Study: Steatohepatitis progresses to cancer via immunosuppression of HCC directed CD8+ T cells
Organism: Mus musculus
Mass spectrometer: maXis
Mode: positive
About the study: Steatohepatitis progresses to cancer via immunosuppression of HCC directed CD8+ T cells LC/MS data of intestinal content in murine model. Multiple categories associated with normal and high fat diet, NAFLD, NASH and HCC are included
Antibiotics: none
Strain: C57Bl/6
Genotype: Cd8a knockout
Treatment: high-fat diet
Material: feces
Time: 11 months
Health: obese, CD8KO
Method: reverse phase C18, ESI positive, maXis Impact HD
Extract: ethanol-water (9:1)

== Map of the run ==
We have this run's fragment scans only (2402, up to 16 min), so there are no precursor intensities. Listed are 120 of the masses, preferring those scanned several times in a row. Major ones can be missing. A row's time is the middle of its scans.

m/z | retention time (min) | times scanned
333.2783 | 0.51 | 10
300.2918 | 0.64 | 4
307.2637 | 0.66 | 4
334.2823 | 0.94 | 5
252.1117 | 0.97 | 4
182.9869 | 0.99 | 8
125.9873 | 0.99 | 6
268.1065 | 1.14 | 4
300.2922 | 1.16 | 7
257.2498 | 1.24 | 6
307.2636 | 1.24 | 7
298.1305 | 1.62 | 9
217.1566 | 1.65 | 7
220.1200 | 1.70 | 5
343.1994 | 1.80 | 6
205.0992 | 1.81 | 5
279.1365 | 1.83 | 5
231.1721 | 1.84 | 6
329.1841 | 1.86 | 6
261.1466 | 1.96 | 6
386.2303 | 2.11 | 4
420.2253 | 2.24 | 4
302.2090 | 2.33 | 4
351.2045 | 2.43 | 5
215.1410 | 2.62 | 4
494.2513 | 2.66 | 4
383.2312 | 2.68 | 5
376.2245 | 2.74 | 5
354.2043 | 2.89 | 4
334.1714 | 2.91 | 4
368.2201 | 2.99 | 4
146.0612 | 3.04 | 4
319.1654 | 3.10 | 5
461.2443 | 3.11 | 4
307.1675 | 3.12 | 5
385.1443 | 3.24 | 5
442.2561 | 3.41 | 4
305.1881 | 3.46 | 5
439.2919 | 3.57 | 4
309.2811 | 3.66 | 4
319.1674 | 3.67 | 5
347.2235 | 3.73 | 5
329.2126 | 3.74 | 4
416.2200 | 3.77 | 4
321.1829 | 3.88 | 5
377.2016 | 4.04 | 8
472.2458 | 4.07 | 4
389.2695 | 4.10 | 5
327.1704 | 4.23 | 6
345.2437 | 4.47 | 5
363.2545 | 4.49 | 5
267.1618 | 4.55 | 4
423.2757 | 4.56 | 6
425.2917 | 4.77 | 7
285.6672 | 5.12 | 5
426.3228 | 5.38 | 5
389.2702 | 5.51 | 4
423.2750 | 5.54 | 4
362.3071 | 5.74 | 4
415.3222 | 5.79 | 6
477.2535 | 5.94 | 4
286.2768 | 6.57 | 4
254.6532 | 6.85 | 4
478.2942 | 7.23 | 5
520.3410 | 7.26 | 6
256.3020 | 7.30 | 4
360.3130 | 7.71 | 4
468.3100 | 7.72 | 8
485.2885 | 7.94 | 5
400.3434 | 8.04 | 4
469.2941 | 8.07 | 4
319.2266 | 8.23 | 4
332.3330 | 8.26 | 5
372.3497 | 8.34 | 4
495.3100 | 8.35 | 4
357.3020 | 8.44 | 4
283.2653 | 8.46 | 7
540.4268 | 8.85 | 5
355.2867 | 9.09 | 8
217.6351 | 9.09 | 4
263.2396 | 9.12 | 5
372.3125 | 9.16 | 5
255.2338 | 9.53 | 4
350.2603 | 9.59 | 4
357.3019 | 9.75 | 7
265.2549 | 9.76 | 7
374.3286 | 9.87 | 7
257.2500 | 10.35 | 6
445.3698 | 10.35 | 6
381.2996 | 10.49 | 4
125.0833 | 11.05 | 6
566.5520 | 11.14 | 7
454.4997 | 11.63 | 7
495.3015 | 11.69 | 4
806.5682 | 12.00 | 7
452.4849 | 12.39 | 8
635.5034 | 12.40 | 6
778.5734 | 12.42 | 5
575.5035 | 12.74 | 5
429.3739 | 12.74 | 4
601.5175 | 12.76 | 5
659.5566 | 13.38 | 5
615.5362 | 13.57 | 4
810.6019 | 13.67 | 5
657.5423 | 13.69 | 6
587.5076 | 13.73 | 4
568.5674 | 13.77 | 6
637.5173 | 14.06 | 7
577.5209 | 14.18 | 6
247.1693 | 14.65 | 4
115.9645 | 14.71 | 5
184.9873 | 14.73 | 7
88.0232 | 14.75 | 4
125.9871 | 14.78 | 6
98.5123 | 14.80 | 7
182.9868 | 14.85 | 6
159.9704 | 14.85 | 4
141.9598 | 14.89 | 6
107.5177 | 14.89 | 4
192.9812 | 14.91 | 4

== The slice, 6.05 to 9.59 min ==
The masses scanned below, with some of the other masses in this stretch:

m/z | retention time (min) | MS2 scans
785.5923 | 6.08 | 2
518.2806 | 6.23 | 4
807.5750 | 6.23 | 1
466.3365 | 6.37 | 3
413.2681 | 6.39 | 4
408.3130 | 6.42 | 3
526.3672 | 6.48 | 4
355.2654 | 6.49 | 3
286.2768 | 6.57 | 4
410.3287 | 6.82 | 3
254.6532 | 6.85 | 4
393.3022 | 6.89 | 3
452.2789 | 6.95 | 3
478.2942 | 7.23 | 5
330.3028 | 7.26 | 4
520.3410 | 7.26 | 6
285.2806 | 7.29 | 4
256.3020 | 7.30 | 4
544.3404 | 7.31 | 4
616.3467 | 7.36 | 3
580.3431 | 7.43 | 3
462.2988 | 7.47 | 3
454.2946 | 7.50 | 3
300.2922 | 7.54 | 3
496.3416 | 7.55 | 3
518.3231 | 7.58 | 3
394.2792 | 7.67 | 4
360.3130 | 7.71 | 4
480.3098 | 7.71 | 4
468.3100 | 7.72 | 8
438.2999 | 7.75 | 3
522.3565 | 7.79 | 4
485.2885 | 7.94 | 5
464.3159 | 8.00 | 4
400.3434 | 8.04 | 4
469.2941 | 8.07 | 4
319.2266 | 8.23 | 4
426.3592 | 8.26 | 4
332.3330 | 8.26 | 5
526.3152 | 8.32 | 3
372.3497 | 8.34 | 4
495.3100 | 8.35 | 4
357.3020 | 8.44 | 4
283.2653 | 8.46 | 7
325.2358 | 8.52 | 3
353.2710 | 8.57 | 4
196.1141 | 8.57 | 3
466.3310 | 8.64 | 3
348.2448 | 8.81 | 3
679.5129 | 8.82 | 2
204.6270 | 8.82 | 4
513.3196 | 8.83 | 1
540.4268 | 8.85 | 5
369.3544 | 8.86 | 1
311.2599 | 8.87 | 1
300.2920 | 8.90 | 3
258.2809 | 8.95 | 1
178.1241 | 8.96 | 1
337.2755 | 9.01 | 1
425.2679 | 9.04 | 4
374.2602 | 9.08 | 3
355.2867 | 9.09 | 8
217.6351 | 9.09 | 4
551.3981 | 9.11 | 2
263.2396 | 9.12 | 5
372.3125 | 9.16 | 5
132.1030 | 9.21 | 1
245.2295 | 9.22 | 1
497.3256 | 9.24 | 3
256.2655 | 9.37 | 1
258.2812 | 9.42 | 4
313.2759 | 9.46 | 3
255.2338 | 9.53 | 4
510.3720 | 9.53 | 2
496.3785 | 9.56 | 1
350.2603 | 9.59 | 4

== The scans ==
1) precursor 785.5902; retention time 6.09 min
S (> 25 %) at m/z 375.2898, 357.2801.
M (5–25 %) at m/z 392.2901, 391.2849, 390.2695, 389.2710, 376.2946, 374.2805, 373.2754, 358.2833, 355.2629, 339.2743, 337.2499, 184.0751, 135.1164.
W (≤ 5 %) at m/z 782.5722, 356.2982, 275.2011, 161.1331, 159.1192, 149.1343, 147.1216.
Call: The ion is C48H81O8+. (p = 1.00). Likely class: Steroids and steroid derivatives.
Peak assignments:
  135.1164 = C10H15+
  149.1343 = C11H17+
  161.1331 = C12H17+
  355.2629 = C24H35O2+
  357.2801 = C24H37O2+
  373.2754 = C24H37O3+
  375.2898 = C24H39O3+
  389.2710 = C24H37O4+
  391.2849 = C24H39O4+

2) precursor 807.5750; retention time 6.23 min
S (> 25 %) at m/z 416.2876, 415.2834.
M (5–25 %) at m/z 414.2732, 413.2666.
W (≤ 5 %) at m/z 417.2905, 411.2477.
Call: The ion is C48H80NaO8+. (p = 1.00) Likely class: Steroids and steroid derivatives.

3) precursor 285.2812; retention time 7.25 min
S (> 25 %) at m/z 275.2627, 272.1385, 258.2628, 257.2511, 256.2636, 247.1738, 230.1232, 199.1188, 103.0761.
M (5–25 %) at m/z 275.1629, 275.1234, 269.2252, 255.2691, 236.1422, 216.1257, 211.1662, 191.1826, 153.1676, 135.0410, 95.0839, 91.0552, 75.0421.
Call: Tentative composition C18H37O2+. This scan alone may not settle the call.

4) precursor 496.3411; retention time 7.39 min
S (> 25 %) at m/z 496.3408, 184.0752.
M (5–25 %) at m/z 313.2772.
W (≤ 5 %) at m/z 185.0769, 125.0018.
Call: The ion is C24H51NO7P+. (p = 0.99). Likely class: Glycerophospholipids.
Peak assignments:
  313.2772 = C19H37O3+ (C5H14NO4P lost)
  496.3408 = precursor

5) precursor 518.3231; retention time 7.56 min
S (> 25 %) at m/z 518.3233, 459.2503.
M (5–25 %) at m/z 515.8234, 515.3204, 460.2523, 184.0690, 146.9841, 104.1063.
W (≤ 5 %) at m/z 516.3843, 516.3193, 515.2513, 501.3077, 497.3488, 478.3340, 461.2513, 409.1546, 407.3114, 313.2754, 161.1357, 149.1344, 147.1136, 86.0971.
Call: Probably LPC 16:0, C24H50NO7P, as [M+Na]+. (p = 0.89).
Peak assignments:
  86.0971 = C5H12N+
  104.1063 = C5H14NO+
  149.1344 = C11H17+
  313.2754 = C19H37O3+
  459.2503 = C21H41NaO7P+ (C3H9N lost)
  518.3233 = precursor

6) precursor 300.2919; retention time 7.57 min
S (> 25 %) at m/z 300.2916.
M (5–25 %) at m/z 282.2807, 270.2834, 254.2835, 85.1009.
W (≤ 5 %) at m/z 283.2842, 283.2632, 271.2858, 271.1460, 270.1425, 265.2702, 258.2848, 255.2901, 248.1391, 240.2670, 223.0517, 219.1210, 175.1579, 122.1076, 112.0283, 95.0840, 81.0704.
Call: Tentative composition C18H38NO2+. (p = 0.84).
Peak assignments:
  81.0704 = C6H9+
  85.1009 = C6H13+
  240.2670 = C16H34N+ (C2H4O2 lost)
  254.2835 = C17H36N+ (CH2O2 lost)
  270.2834 = C17H36NO+ (CH2O lost)
  282.2807 = C18H36NO+ (H2O lost)
  283.2632 = C18H35O2+ (NH3 lost)
  300.2916 = precursor

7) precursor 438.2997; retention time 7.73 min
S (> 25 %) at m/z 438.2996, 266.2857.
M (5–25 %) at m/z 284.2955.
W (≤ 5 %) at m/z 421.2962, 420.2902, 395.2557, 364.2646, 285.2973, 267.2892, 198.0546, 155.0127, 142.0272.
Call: Ion C21H45NO6P+, likely [M+H]+ of C21H44NO6P; structure open. (p = 0.96).
Peak assignments:
  142.0272 = C2H9NO4P+
  266.2857 = C18H36N+ (C3H9O6P lost)
  284.2955 = C18H38NO+ (C3H7O5P lost)
  364.2646 = C18H39NO4P+ (C3H6O2 lost)
  395.2557 = C19H40O6P+ (C2H5N lost)
  420.2902 = C21H43NO5P+ (H2O lost)
  438.2996 = precursor

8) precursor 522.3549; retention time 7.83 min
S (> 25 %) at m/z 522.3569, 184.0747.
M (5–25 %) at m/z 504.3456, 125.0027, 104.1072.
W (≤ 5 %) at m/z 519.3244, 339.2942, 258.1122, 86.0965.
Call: The ion is C26H53NO7P+. (p = 1.00).
Peak assignments:
  104.1072 = C5H14NO+
  504.3456 = C26H51NO6P+ (H2O lost)
  522.3569 = precursor

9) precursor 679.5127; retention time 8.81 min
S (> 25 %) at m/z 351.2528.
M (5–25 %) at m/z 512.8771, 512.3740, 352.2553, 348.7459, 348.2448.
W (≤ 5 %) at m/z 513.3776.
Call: Tentatively the lipid MG 16:1 (C19H36O4, [2M+Na]+). This ion alone may not settle the call. (p = 0.60)

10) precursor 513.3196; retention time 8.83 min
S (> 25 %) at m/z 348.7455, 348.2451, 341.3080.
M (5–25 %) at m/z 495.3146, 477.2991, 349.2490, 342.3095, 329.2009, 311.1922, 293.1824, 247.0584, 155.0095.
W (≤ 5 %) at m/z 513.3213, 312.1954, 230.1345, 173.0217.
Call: Probably LPG 18:0, C24H49O9P, as [M+H]+. (p = 0.71).
Peak assignments:
  155.0095 = C3H8O5P+
  341.3080 = C21H41O3+ (C3H9O6P lost)
  477.2991 = C24H46O7P+ (2 H2O lost)
  495.3146 = C24H48O8P+ (H2O lost)
  513.3213 = precursor

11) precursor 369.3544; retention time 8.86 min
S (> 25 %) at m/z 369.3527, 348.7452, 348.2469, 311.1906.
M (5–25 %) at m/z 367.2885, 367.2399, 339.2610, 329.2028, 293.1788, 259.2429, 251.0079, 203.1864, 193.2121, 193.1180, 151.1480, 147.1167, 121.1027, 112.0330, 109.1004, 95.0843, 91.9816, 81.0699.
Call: Tentative composition C27H45+. This scan alone may not settle the call. Some main peaks are unassigned, so the spectrum may be mixed.

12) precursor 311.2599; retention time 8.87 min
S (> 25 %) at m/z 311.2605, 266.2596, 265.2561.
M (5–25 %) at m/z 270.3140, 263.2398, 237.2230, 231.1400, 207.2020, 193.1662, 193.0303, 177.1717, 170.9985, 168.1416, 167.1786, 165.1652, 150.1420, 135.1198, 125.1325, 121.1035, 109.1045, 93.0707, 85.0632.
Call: Appears at about the same time as scan 9, and the two masses fit one molecule, C19H36O4, as [2M+Na]+ there and [M+H-H2O]+ here. That would make the ion C19H35O3+.

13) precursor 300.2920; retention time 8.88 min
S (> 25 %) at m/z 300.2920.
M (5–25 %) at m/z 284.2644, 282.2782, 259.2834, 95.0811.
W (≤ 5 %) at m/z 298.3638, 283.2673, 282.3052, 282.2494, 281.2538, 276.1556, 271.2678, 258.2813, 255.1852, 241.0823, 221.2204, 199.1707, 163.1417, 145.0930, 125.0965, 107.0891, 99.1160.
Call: Tentative composition C18H38NO2+.

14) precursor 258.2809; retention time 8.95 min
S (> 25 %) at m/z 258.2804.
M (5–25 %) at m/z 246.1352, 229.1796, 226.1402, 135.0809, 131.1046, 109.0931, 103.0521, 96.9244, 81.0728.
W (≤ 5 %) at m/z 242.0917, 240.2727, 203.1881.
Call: Tentative composition C16H36NO+. This scan alone may not settle the call.

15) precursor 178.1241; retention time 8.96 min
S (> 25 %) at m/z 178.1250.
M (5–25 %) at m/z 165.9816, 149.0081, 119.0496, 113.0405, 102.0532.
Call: The ion is C11H16NO+. This scan alone may not settle the call.

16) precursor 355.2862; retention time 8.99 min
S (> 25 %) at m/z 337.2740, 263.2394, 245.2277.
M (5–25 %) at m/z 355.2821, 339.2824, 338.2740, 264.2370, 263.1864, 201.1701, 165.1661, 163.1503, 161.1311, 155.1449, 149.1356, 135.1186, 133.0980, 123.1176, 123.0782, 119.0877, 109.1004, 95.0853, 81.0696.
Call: Probably MG 18:2, C21H38O4, as [M+H]+. (p = 0.88).
Peak assignments:
  81.0696 = C6H9+
  95.0853 = C7H11+
  109.1004 = C8H13+
  119.0877 = C9H11+
  123.1176 = C9H15+
  135.1186 = C10H15+
  155.1449 = C10H19O+
  163.1503 = C12H19+ (C9H20O4 lost)
  165.1661 = C12H21+ (C9H18O4 lost)
  245.2277 = C18H29+
  263.2394 = C18H31O+ (C3H8O3 lost)
  337.2740 = C21H37O3+ (H2O lost)
  355.2821 = precursor

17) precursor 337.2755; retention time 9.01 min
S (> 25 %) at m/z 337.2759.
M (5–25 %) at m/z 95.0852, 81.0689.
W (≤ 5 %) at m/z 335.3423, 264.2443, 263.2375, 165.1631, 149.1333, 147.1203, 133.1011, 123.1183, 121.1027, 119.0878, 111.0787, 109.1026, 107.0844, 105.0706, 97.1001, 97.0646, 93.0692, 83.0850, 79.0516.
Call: Comes out with scan 16, and together they fit one molecule, C21H38O4, as [M+H]+ there and [M+H-H2O]+ here. Tentatively the lipid MG 18:2 (C21H38O4, [M+H-H2O]+). (p = 0.57).
Peak assignments:
  81.0689 = C6H9+
  83.0850 = C6H11+
  93.0692 = C7H9+
  95.0852 = C7H11+
  97.0646 = C6H9O+
  97.1001 = C7H13+
  105.0706 = C8H9+
  107.0844 = C8H11+
  109.1026 = C8H13+
  119.0878 = C9H11+
  121.1027 = C9H13+
  123.1183 = C9H15+
  133.1011 = C10H13+
  149.1333 = C11H17+ (C10H20O3 lost)
  165.1631 = C12H21+ (C9H16O3 lost)
  263.2375 = C18H31O+ (C3H6O2 lost)
  337.2759 = precursor

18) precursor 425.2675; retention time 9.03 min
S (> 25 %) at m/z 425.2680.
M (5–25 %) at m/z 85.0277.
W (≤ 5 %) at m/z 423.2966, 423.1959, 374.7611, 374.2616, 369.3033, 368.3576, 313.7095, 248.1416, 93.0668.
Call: Tentatively the lipid LPA 17:0 (C20H41O7P, [M+H]+). This scan alone may not settle the call. (p = 0.54).
Peak assignments:
  85.0277 = C4H5O2+
  425.2680 = precursor

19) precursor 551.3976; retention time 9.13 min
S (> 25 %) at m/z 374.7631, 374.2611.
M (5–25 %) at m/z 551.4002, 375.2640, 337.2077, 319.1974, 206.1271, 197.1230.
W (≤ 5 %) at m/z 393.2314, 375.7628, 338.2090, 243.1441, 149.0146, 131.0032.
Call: Tentative composition C31H56N2O4P+. This ion alone may not settle the call. (p = 0.56)

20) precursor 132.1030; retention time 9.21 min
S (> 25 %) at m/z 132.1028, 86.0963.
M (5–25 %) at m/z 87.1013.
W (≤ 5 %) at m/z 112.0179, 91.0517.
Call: Ion C6H14NO2+, likely [M+H]+ of C6H13NO2; structure open. This scan alone may not settle the call. (p = 0.86).
Ranked candidates for C6H13NO2 [M+H]+:
  Leucine, CC(C)CC(N)C(=O)O, p=0.41
  Isoleucine, CCC(C)C(N)C(=O)O, p=0.07
  not listed, p=0.52
Peak assignments:
  86.0963 = C5H12N+ (CH2O2 lost)
  132.1028 = precursor

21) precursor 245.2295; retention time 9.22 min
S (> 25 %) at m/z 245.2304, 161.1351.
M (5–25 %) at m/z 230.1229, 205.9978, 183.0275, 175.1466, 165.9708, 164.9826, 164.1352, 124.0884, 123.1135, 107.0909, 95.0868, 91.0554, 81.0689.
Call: Tentative composition C18H29+. This scan alone may not settle the call.

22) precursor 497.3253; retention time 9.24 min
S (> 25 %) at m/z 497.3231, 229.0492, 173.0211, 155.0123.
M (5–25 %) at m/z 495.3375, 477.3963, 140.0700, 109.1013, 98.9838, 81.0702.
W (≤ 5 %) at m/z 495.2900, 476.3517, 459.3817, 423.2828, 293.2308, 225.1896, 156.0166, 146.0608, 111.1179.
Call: Probably LPG O-18:1, C24H49O8P, as [M+H]+. (p = 0.84).
Peak assignments:
  81.0702 = C6H9+
  98.9838 = H4O4P+
  109.1013 = C8H13+
  111.1179 = C8H15+
  173.0211 = C3H10O6P+
  497.3231 = precursor

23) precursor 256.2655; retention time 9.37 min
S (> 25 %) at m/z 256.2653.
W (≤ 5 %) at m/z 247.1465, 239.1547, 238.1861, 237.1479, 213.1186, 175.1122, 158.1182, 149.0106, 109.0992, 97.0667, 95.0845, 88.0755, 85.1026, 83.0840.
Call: The ion is C16H34NO+. This scan alone may not settle the call.

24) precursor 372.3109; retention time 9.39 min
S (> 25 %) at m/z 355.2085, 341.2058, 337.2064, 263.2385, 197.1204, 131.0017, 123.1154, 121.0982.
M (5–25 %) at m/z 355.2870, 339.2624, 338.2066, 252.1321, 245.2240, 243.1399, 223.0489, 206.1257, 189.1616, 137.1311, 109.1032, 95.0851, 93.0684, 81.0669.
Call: This mass peaks at the same time as that of scan 16, and together they fit one molecule, C21H38O4, as [M+H]+ there and [M+NH4]+ here. So this ion is probably C21H42NO4+.

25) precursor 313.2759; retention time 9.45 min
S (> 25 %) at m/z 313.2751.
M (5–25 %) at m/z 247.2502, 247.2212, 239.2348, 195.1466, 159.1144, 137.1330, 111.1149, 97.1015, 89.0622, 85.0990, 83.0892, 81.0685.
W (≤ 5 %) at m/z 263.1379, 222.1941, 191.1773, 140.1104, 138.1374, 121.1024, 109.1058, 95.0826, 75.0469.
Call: Tentative composition C19H37O3+.

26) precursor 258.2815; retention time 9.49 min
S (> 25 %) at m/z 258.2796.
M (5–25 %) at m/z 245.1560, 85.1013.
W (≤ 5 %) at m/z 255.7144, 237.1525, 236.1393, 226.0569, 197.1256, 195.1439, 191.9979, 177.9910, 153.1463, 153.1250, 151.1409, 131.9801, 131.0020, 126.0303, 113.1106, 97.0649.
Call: Tentative composition C16H36NO+. This scan alone may not settle the call.

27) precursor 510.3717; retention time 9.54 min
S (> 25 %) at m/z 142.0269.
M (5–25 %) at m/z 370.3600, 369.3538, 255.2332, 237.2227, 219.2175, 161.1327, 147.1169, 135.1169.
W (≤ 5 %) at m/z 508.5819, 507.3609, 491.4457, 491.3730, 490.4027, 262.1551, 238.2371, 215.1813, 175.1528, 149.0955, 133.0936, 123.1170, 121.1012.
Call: Likely CC(C)CCCC(C)C1CCC2C3CC=C4CC(OP(=O)(O)OCCN)CCC4(C)C3CCC12C or a close isomer (C29H52NO4P, [M+H]+). (p = 0.72). Likely class: Steroids and steroid derivatives.
Ranked candidates for C29H52NO4P [M+H]+:
  CC(C)CCCC(C)C1CCC2C3CC=C4CC(OP(=O)(O)OCCN)CCC4(C)C3CCC12C, p=0.33
  not listed, p=0.67
Peak assignments:
  123.1170 = C9H15+
  135.1169 = C10H15+
  142.0269 = C2H9NO4P+
  147.1169 = C11H15+
  161.1327 = C12H17+
  237.2227 = C16H29O+
  369.3538 = C27H45+ (C2H8NO4P lost)

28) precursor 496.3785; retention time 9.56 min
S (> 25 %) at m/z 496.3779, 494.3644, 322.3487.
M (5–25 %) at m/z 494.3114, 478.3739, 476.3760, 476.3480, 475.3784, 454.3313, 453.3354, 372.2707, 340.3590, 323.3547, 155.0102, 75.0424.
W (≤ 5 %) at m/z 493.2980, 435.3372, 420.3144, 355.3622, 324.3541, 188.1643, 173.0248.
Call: The ion is C25H55NO6P+.

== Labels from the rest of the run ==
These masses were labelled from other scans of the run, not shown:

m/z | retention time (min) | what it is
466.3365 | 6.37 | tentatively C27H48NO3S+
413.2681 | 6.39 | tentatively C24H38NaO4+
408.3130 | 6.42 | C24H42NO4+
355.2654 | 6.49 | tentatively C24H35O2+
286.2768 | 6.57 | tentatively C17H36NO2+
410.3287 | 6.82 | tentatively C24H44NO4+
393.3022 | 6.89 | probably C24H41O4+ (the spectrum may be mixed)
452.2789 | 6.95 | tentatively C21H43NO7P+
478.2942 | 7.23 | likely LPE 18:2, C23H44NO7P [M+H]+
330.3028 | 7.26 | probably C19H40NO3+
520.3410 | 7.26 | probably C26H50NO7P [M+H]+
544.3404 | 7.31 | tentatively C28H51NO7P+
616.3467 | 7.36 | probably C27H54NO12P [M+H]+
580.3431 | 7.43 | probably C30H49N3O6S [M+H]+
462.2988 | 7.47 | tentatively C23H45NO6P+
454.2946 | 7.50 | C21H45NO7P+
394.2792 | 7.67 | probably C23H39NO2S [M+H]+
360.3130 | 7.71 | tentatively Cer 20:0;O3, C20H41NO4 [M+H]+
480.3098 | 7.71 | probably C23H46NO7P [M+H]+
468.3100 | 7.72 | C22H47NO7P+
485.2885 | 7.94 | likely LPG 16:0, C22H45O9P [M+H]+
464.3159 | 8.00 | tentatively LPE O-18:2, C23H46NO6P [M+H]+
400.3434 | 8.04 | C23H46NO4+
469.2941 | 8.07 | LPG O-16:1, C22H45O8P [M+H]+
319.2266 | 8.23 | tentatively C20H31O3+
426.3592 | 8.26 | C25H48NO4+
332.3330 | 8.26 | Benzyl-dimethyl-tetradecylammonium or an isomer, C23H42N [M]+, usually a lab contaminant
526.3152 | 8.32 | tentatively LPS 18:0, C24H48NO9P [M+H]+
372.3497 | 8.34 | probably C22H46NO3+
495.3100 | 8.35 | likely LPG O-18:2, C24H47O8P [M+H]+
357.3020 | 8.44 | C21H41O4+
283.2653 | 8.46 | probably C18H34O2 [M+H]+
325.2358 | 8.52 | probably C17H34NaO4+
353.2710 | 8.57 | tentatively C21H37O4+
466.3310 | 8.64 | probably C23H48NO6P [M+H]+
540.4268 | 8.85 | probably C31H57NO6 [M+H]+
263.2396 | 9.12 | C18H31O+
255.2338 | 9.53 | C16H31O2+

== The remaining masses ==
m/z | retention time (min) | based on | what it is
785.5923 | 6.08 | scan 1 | C48H81O8+
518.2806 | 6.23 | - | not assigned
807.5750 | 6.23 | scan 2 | C48H80NaO8+
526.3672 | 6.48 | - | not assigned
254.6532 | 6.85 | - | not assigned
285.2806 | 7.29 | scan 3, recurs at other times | tentatively C18H37O2+ (perhaps background, or a peak's tail)
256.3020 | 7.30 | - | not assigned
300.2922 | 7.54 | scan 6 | tentatively C18H38NO2+
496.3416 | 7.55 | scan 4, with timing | probably [M+H]+ of the molecule that gives 518.3231 (likely LPC 16:0)
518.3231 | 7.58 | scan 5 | likely LPC 16:0, C24H50NO7P [M+Na]+
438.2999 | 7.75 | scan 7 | probably C21H44NO6P [M+H]+
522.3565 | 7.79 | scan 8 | C26H53NO7P+
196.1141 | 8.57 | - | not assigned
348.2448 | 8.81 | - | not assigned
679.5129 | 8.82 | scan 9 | tentatively MG 16:1, C19H36O4 [2M+Na]+
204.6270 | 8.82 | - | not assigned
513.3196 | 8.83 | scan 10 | likely LPG 18:0, C24H49O9P [M+H]+
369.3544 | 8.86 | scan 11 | tentatively C27H45+ (the spectrum may be mixed)
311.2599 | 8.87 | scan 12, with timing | probably [M+H-H2O]+ of the molecule that gives 679.5129 (tentatively MG 16:1)
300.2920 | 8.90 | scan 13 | tentatively C18H38NO2+
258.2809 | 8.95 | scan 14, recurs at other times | tentatively C16H36NO+ (perhaps background, or a peak's tail)
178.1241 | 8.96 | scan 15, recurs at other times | probably C11H16NO+ (perhaps background, or a peak's tail)
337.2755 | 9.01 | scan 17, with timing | probably [M+H-H2O]+ of the molecule that gives 355.2867 (likely MG 18:2)
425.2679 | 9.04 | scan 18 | tentatively LPA 17:0, C20H41O7P [M+H]+
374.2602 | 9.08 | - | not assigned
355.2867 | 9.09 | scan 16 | likely MG 18:2, C21H38O4 [M+H]+
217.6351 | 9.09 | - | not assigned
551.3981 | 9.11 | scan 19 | tentatively C31H56N2O4P+
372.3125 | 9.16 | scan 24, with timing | probably [M+NH4]+ of the molecule that gives 355.2867 (likely MG 18:2)
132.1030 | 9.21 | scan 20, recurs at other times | probably C6H13NO2 [M+H]+ (perhaps background, or a peak's tail)
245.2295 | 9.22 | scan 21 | tentatively C18H29+
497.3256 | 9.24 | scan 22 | likely LPG O-18:1, C24H49O8P [M+H]+
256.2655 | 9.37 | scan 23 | probably C16H34NO+
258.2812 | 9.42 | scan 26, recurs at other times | tentatively C16H36NO+ (perhaps background, or a peak's tail)
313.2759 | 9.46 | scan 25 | tentatively C19H37O3+
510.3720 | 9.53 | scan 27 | likely CC(C)CCCC(C)C1CCC2C3CC=C4CC(OP(=O)(O)OCCN)CCC4(C)C3CCC12C or an isomer, C29H52NO4P [M+H]+
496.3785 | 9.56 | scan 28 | probably C25H55NO6P+
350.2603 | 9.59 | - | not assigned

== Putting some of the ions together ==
- At 7.58 min, 2 masses probably come from one molecule, likely LPC 16:0 (C24H50NO7P): 518.3231 [M+Na]+ and 496.3416 [M+H]+.
- At 8.82 min, 2 masses probably come from one molecule, tentatively MG 16:1 (C19H36O4): 679.5129 [2M+Na]+ and 311.2599 [M+H-H2O]+.
- At 9.09 min, 3 masses probably come from one molecule, likely MG 18:2 (C21H38O4): 355.2867 [M+H]+, 372.3125 [M+NH4]+ and 337.2755 [M+H-H2O]+.